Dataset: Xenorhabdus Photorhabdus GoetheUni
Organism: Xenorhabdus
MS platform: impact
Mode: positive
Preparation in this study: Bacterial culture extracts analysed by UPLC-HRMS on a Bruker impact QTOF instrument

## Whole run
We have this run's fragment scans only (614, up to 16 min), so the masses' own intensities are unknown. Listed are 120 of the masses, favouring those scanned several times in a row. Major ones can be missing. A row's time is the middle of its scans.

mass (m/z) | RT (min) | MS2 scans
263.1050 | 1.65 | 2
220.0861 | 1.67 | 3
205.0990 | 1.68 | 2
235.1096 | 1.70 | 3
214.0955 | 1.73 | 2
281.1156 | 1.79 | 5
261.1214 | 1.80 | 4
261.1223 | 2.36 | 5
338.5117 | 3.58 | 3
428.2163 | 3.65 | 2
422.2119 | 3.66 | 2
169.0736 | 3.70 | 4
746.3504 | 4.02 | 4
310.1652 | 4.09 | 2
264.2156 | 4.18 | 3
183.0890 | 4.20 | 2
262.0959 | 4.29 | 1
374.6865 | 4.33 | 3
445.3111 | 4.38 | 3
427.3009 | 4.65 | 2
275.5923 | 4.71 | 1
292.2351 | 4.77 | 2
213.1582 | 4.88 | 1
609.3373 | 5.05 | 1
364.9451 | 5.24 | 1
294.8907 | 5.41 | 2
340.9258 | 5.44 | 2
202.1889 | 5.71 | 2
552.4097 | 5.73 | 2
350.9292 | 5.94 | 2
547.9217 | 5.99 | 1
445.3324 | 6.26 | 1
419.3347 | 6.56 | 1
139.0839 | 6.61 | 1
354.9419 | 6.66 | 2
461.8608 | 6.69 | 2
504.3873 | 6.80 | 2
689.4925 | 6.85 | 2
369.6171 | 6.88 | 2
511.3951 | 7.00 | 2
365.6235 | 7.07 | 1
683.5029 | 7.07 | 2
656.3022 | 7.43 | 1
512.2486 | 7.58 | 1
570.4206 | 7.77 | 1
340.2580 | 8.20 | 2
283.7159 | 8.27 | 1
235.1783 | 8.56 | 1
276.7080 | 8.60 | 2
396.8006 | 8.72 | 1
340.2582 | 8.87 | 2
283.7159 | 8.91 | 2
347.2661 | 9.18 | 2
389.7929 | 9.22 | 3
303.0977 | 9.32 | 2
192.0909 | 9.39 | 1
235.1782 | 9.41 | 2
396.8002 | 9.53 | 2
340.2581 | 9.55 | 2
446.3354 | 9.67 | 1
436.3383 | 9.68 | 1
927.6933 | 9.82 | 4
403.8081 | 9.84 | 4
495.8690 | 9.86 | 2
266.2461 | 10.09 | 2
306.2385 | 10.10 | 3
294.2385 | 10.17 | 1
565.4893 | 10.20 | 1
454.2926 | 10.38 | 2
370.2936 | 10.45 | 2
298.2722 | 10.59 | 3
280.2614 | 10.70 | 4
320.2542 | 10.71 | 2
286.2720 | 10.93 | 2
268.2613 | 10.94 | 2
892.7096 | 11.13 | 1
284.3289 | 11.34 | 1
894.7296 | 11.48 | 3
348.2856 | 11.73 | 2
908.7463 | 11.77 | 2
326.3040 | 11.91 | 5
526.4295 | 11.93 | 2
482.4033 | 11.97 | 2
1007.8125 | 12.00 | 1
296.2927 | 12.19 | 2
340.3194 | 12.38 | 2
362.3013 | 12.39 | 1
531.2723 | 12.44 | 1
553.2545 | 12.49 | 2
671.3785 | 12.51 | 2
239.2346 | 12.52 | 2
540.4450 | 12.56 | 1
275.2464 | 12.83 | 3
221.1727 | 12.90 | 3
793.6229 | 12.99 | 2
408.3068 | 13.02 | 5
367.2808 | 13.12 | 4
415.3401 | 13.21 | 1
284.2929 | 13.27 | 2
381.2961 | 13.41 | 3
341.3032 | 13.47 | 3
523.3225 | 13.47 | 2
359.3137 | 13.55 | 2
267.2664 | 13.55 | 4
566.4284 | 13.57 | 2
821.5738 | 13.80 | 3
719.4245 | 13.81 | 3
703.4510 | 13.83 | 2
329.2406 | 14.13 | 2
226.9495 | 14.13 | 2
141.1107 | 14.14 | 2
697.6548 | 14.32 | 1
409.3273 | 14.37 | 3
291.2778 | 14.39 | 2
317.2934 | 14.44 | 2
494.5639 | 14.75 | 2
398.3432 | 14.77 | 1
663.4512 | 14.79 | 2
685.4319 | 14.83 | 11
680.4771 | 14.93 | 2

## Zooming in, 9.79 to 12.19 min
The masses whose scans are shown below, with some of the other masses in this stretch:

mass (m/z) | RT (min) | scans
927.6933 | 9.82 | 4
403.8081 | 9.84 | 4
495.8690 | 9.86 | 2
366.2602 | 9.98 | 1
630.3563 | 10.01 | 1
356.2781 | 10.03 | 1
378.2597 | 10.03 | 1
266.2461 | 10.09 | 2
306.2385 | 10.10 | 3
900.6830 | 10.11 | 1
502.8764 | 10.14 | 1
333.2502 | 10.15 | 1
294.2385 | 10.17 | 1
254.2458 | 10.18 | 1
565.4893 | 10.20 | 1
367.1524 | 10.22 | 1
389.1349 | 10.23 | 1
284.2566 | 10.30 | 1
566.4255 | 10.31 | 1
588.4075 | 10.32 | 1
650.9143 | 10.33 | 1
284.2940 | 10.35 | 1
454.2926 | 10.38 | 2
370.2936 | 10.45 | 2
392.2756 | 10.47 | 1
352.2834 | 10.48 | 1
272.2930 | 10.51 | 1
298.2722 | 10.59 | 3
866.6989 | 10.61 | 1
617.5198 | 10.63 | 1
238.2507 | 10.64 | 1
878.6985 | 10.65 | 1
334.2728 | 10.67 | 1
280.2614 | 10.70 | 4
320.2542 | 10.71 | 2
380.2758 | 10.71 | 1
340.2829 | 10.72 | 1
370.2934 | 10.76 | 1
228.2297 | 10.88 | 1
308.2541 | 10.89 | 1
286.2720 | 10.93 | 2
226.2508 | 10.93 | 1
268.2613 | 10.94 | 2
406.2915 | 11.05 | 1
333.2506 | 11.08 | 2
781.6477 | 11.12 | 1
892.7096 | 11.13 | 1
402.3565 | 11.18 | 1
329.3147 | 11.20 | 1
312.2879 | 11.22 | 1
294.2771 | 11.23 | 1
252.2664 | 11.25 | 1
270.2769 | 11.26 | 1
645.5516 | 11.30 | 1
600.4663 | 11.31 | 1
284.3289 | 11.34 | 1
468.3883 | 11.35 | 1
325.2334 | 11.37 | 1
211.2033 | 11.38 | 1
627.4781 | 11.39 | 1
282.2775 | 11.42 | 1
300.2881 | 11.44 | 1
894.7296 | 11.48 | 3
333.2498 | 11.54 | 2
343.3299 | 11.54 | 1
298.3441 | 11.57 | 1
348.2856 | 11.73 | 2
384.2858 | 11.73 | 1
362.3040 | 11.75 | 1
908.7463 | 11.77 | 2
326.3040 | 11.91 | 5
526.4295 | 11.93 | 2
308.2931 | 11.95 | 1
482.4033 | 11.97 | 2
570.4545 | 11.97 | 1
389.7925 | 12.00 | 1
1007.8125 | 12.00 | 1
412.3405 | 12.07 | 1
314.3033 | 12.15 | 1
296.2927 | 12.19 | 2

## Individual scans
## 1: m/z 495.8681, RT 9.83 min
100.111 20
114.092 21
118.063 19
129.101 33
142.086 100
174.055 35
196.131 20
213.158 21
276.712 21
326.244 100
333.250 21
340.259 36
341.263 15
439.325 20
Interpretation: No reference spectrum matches. No confident formula. By mass alone: 114.092 C6H12NO+, 100.111 C6H14N+.

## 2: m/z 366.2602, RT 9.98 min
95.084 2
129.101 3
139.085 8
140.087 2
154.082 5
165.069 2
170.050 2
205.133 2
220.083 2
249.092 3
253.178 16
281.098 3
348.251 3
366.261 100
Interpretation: Tentative composition C19H37NNaO4+. Another ion of the same compound would help confirm this.

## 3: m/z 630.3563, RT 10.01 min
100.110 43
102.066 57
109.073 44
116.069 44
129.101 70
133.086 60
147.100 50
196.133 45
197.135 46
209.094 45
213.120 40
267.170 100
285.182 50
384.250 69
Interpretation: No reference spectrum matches. No confident formula. By mass alone: 116.069 C5H10NO2+, 100.110 C6H14N+.

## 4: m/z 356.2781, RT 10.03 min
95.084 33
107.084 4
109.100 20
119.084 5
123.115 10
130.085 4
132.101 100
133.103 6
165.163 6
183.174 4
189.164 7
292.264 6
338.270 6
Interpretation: Likely formula C20H37NO4 ([M+H]+, ion C20H38NO4+). Confidence 0.96. Likely class: Carboxylic acids and derivatives.
Peaks:
338.270 C20H36NO3+ (loss of H2O)
292.264 C19H34NO+ (loss of CH2O2 + H2O)
189.164 C14H21+
165.163 C12H21+
132.101 C6H14NO2+
130.085 C6H12NO2+
123.115 C9H15+
119.084 C9H11+
109.100 C8H13+
95.084 C7H11+

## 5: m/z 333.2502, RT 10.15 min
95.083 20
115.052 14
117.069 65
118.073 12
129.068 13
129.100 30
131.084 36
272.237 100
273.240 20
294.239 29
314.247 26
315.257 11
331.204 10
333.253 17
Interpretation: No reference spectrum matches. Formula candidates: C20H33N2O2+ 0.24.

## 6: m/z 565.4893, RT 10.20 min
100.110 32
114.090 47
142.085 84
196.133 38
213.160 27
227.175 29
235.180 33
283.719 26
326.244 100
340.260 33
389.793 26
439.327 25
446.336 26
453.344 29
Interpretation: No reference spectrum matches. Formula candidates: C34H65N2O4+ 0.08. By mass alone: 100.110 C6H14N+.

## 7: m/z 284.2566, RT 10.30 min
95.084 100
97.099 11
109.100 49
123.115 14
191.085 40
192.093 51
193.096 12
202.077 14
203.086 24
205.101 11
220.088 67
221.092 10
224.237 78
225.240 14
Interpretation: Ion formula C17H34NO2+; adduct and structure open. Confidence 0.93.
Peaks:
224.237 C15H30N+ (loss of C2H4O2)
123.115 C9H15+
109.100 C8H13+
97.099 C7H13+
95.084 C7H11+

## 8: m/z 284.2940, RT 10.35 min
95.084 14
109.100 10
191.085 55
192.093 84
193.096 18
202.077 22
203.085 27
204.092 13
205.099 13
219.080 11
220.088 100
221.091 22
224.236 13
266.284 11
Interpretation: Tentative composition C18H38NO+. A better scan would help confirm this. Some main peaks are unassigned, so the spectrum may be mixed.

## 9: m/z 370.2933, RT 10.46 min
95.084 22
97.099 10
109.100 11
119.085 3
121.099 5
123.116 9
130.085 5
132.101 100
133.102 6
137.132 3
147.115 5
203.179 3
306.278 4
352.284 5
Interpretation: Tentative composition C21H40NO4+. Confidence 0.80.
Peaks:
352.284 C21H38NO3+ (loss of H2O)
306.278 C20H36NO+ (loss of CH2O2 + H2O)
147.115 C11H15+
132.101 C6H14NO2+
130.085 C6H12NO2+
123.116 C9H15+
121.099 C9H13+
109.100 C8H13+
97.099 C7H13+
95.084 C7H11+

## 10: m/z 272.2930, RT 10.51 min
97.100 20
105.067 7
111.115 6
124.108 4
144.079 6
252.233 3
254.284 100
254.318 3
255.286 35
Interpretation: Likely formula C17H37NO ([M+H]+, ion C17H38NO+). A better scan would help confirm this. Confidence 0.76.
Peaks:
254.284 C17H36N+ (loss of H2O)
111.115 C8H15+
97.100 C7H13+

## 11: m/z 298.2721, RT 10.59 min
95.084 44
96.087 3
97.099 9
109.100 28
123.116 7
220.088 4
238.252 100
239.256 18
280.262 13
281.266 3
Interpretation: Likely formula C18H35NO2 ([M+H]+, ion C18H36NO2+). Confidence 0.73.
Peaks:
280.262 C18H34NO+ (loss of H2O)
238.252 C16H32N+ (loss of C2H4O2)
123.116 C9H15+
109.100 C8H13+
97.099 C7H13+
95.084 C7H11+
Candidates for C18H35NO2 [M+H]+, with the chance of each:
CC(=O)NCCCCCCCC=CCCCCCCCO (in silico) (0.12)
C=CCCCCCCCCCCCC(O)C(C)NC(C)=O (in silico) (0.03)
not listed (0.85)

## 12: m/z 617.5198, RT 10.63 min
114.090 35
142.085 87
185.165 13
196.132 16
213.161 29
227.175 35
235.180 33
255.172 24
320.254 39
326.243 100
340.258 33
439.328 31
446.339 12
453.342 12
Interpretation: Comes out with scan 11, and together they fit one molecule, C18H35NO2, as [M+H]+ there and [2M+Na]+ here. The ion is then C36H70N2NaO4+.
Peaks:
235.180 C14H23N2O+
196.132 C11H18NO2+
142.085 C7H12NO2+
114.090 C6H12NO+

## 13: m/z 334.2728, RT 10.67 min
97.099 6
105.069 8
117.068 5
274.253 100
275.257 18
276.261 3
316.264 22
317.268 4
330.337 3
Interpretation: Likely formula C21H35NO2 ([M+H]+, ion C21H36NO2+). Confidence 0.97. Likely class: Benzene and substituted derivatives.
Peaks:
316.264 C21H34NO+ (loss of H2O)
274.253 C19H32N+ (loss of C2H4O2)
117.068 C9H9+
105.069 C8H9+
97.099 C7H13+

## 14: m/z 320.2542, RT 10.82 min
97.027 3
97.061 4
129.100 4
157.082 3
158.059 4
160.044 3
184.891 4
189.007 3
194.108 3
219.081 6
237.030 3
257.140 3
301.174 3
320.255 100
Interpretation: Ion formula C18H35NNaO2+; adduct and structure open. Another ion of the same compound would help confirm this.

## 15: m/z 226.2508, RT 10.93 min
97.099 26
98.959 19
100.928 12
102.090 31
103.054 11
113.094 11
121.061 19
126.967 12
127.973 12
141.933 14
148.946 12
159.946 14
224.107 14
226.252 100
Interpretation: Tentative composition C15H32N+. A better scan would help confirm this. Some main peaks are unassigned, so the spectrum may be mixed.

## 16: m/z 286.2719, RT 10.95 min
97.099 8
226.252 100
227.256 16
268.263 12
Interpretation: Likely formula C17H35NO2 ([M+H]+, ion C17H36NO2+). Confidence 0.99.
Peaks:
268.263 C17H34NO+ (loss of H2O)
226.252 C15H32N+ (loss of C2H4O2)
97.099 C7H13+

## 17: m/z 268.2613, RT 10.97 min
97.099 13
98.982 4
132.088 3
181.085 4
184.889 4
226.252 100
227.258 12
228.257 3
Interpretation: Appears at about the same time as scan 16, and together they fit one molecule, C17H35NO2, as [M+H]+ there and [M+H-H2O]+ here. The ion is then C17H34NO+.
Peaks:
226.252 C15H32N+ (loss of C2H2O)
97.099 C7H13+
Candidates for C17H33NO [M+H]+, with the chance of each:
CCCCC=CCCCCCCCCCNC(C)=O (in silico) (0.17)
not listed (0.83)

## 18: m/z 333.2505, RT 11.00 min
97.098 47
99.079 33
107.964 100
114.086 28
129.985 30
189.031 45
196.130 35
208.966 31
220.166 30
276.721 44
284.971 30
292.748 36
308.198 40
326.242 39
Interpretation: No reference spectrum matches. No confident formula.

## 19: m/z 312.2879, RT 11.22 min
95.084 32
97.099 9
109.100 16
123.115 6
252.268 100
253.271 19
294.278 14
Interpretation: Tentative composition C19H38NO2+. A better scan would help confirm this. Confidence 0.72.
Peaks:
294.278 C19H36NO+ (loss of H2O)
252.268 C17H34N+ (loss of C2H4O2)
123.115 C9H15+
109.100 C8H13+
97.099 C7H13+
95.084 C7H11+

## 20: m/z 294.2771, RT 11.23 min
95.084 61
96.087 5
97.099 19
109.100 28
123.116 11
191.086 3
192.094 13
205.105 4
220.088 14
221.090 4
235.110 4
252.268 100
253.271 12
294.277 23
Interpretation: Tentative composition C19H36NO+. Another ion of the same compound would help confirm this. Confidence 0.53.
Peaks:
294.277 precursor
252.268 C17H34N+ (loss of C2H2O)
123.116 C9H15+
109.100 C8H13+
97.099 C7H13+
95.084 C7H11+

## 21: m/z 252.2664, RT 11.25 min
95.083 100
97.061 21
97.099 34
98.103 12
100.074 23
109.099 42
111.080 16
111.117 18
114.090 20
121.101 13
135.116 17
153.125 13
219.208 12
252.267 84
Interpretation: Tentative composition C17H34N+. Confidence 0.58.
Peaks:
252.267 precursor
135.116 C10H15+
121.101 C9H13+
111.117 C8H15+
109.099 C8H13+
97.099 C7H13+
95.083 C7H11+

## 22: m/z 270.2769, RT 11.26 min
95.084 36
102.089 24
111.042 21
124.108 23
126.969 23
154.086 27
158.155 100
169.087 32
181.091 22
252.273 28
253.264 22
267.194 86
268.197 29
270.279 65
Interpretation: Tentative composition C17H36NO+. A better scan would help confirm this. Some main peaks are unassigned, so the spectrum may be mixed.

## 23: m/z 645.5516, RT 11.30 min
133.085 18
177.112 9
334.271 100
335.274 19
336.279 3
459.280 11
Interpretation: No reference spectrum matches. Formula candidates: C38H78O5P+ 0.09.

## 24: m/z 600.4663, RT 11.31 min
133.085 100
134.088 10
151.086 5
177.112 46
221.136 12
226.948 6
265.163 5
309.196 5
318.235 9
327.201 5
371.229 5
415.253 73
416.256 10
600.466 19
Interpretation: Ion formula C30H66NO10+; adduct and structure open. Confidence 1.00.
Peaks:
600.466 precursor
415.253 C18H39O10+
265.163 C12H25O6+
221.136 C10H21O5+
133.085 C6H13O3+

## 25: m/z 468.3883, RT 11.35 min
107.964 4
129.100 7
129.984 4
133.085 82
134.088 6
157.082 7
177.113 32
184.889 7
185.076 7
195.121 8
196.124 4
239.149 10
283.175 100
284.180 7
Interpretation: Ion formula C24H54NO7+; adduct and structure open. Confidence 0.96.
Peaks:
283.175 C12H27O7+
195.121 C8H19O5+

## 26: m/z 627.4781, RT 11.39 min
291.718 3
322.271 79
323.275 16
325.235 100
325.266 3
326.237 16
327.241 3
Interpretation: Tentative composition C34H68NaO8+. Another ion of the same compound would help confirm this.

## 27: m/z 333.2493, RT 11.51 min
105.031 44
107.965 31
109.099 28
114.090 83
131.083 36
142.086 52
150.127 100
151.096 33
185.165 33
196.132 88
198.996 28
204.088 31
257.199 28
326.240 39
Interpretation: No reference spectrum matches. Formula candidates: C20H33N2O2+ 0.16. By mass alone: 150.127 C10H16N+.

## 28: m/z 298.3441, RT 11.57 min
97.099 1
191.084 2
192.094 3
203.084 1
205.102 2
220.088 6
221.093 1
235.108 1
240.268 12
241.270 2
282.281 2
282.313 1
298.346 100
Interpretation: Tentative composition C20H44N+. A better scan would help confirm this.

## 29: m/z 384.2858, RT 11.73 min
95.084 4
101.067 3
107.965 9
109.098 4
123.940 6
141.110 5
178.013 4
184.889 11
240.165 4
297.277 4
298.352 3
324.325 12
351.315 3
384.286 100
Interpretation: Tentative composition C23H39NNaO2+. Another ion of the same compound would help confirm this.

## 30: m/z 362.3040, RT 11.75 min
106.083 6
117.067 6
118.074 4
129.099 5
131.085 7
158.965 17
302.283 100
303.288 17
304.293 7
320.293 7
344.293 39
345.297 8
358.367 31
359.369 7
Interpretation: Tentative composition C23H40NO2+. Confidence 0.85.
Peaks:
344.293 C23H38NO+ (loss of H2O)
320.293 C21H38NO+ (loss of C2H2O)
302.283 C21H36N+ (loss of C2H4O2)
131.085 C10H11+
117.067 C9H9+

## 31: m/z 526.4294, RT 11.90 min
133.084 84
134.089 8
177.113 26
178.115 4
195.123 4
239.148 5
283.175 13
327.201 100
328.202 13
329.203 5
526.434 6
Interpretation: Ion formula C27H60NO8+; adduct and structure open. Confidence 0.96. Likely class: Organooxygen compounds. A better scan would help confirm this.
Peaks:
327.201 C14H31O8+
239.148 C10H23O6+

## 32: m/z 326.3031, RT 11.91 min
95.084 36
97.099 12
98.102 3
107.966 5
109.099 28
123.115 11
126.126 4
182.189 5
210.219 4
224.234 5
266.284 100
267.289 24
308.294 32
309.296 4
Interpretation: Tentative composition C20H40NO2+. Confidence 0.79.
Peaks:
308.294 C20H38NO+ (loss of H2O)
266.284 C18H36N+ (loss of C2H4O2)
224.234 C15H30N+
182.189 C12H24N+
126.126 C8H16N+
123.115 C9H15+
109.099 C8H13+
97.099 C7H13+
95.084 C7H11+

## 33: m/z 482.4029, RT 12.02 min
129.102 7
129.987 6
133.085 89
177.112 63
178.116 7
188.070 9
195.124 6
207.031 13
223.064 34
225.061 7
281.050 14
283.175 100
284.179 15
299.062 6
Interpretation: Likely formula C25H52O7 ([M+NH4]+, ion C25H56NO7+). A better scan would help confirm this. Confidence 0.84.
Peaks:
283.175 C12H27O7+
Candidates for C25H52O7 [M+NH4]+, with the chance of each:
CCCCCCCCCCCCCOCCOCCOCCOCCOCCOCCO (0.19)
CCCCCCCCCCCC(C)OCCOCCOCCOCCOCCOCCO (in silico) (0.06)
not listed (0.75)

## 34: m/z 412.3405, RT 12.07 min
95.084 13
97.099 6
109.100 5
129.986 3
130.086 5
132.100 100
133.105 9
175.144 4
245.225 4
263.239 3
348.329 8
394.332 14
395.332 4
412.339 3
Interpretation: Ion formula C24H46NO4+; adduct and structure open. Confidence 1.00.
Peaks:
412.339 precursor
394.332 C24H44NO3+ (loss of H2O)
132.100 C6H14NO2+
130.086 C6H12NO2+
109.100 C8H13+
97.099 C7H13+
95.084 C7H11+

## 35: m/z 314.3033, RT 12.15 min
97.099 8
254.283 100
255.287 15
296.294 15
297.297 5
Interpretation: Likely formula C19H39NO2 ([M+H]+, ion C19H40NO2+). Confidence 0.99.
Peaks:
296.294 C19H38NO+ (loss of H2O)
254.283 C17H36N+ (loss of C2H4O2)
97.099 C7H13+
Candidates for C19H39NO2 [M+H]+, with the chance of each:
CCCCCCCCCCCCCCC(O)C(C)NC(C)=O (in silico) (0.10)
not listed (0.90)

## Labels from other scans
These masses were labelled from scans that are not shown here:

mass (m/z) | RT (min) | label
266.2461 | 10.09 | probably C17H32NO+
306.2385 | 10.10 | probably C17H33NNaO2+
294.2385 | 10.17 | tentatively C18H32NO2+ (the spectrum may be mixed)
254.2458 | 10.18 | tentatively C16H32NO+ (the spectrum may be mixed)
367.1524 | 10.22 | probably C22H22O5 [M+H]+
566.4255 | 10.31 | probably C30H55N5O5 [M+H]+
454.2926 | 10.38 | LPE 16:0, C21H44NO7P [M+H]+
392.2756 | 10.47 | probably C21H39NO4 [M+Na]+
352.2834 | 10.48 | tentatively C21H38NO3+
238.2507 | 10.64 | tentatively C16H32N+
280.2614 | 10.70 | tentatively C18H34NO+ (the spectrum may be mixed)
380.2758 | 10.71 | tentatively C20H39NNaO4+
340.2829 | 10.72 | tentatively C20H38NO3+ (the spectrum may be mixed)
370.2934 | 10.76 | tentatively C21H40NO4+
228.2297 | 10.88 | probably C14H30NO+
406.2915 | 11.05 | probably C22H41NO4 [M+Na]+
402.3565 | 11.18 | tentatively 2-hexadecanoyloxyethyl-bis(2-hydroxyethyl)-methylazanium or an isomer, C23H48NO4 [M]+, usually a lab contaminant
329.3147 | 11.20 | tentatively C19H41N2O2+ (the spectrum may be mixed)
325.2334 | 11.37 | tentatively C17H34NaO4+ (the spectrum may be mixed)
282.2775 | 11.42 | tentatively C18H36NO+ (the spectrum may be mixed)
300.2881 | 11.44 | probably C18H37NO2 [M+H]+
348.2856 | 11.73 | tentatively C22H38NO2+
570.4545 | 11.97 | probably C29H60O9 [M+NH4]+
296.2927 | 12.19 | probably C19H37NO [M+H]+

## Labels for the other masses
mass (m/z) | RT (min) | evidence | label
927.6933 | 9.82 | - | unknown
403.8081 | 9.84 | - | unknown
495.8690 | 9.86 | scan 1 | unknown
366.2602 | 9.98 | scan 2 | tentatively C19H37NNaO4+
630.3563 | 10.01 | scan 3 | unknown
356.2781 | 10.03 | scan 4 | probably C20H37NO4 [M+H]+
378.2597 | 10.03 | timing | probably [M+Na]+ of the molecule that gives 356.2781 (C20H37NO4)
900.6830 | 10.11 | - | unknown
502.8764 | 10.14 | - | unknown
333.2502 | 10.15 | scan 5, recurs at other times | unknown (perhaps background, or a peak's tail)
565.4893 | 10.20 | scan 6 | unknown
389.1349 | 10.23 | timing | probably [M+Na]+ of the molecule that gives 367.1524 (C22H22O5)
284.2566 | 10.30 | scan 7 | C17H34NO2+
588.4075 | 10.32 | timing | probably [M+Na]+ of the molecule that gives 566.4255 (C30H55N5O5)
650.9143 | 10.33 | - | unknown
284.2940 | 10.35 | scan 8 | tentatively C18H38NO+ (the spectrum may be mixed)
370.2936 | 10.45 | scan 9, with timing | probably [M+H]+ of the molecule that gives 392.2756 (C21H39NO4)
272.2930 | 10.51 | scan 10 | probably C17H37NO [M+H]+
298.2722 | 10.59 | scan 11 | probably C18H35NO2 [M+H]+
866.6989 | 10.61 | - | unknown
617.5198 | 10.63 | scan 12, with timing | probably [2M+Na]+ of the molecule that gives 298.2722 (C18H35NO2)
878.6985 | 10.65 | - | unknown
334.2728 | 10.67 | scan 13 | probably C21H35NO2 [M+H]+
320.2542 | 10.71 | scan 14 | probably C18H35NNaO2+
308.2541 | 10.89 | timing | probably [M+Na]+ of the molecule that gives 286.2720 (C17H35NO2)
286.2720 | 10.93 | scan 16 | probably C17H35NO2 [M+H]+
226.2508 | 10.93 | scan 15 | tentatively C15H32N+ (the spectrum may be mixed)
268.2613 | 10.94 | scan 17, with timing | probably [M+H-H2O]+ of the molecule that gives 286.2720 (C17H35NO2)
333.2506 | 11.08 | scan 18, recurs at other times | unknown (perhaps background, or a peak's tail)
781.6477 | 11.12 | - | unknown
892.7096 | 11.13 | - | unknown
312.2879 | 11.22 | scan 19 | tentatively C19H38NO2+
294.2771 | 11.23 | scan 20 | tentatively C19H36NO+
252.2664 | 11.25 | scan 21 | tentatively C17H34N+
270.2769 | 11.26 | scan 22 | tentatively C17H36NO+ (the spectrum may be mixed)
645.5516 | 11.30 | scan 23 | unknown
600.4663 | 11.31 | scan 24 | C30H66NO10+
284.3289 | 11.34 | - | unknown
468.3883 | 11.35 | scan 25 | C24H54NO7+
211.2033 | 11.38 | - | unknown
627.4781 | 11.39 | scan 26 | tentatively C34H68NaO8+
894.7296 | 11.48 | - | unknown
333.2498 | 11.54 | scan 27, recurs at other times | unknown (perhaps background, or a peak's tail)
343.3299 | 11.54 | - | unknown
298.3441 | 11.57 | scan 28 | tentatively C20H44N+
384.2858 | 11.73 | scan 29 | tentatively C23H39NNaO2+
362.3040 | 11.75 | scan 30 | tentatively C23H40NO2+
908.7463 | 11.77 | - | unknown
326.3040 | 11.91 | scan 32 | tentatively C20H40NO2+
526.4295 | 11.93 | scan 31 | probably C27H60NO8+
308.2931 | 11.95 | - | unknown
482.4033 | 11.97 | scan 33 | probably C25H52O7 [M+NH4]+
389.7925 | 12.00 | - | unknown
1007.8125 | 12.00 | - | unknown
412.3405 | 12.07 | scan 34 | C24H46NO4+
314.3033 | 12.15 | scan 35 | probably C19H39NO2 [M+H]+

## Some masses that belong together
- At 10.03 min, 2 masses probably come from one molecule, C20H37NO4: 356.2781 [M+H]+ and 378.2597 [M+Na]+.
- At 10.22 min, 2 masses probably come from one molecule, C22H22O5: 367.1524 [M+H]+ and 389.1349 [M+Na]+.
- At 10.31 min, 2 masses probably come from one molecule, C30H55N5O5: 566.4255 [M+H]+ and 588.4075 [M+Na]+.
- At 10.47 min, 2 masses probably come from one molecule, C21H39NO4: 392.2756 [M+Na]+ and 370.2936 [M+H]+.
- At 10.59 min, 2 masses probably come from one molecule, C18H35NO2: 298.2722 [M+H]+ and 617.5198 [2M+Na]+.
- At 10.93 min, 3 masses probably come from one molecule, C17H35NO2: 286.2720 [M+H]+, 308.2541 [M+Na]+ and 268.2613 [M+H-H2O]+.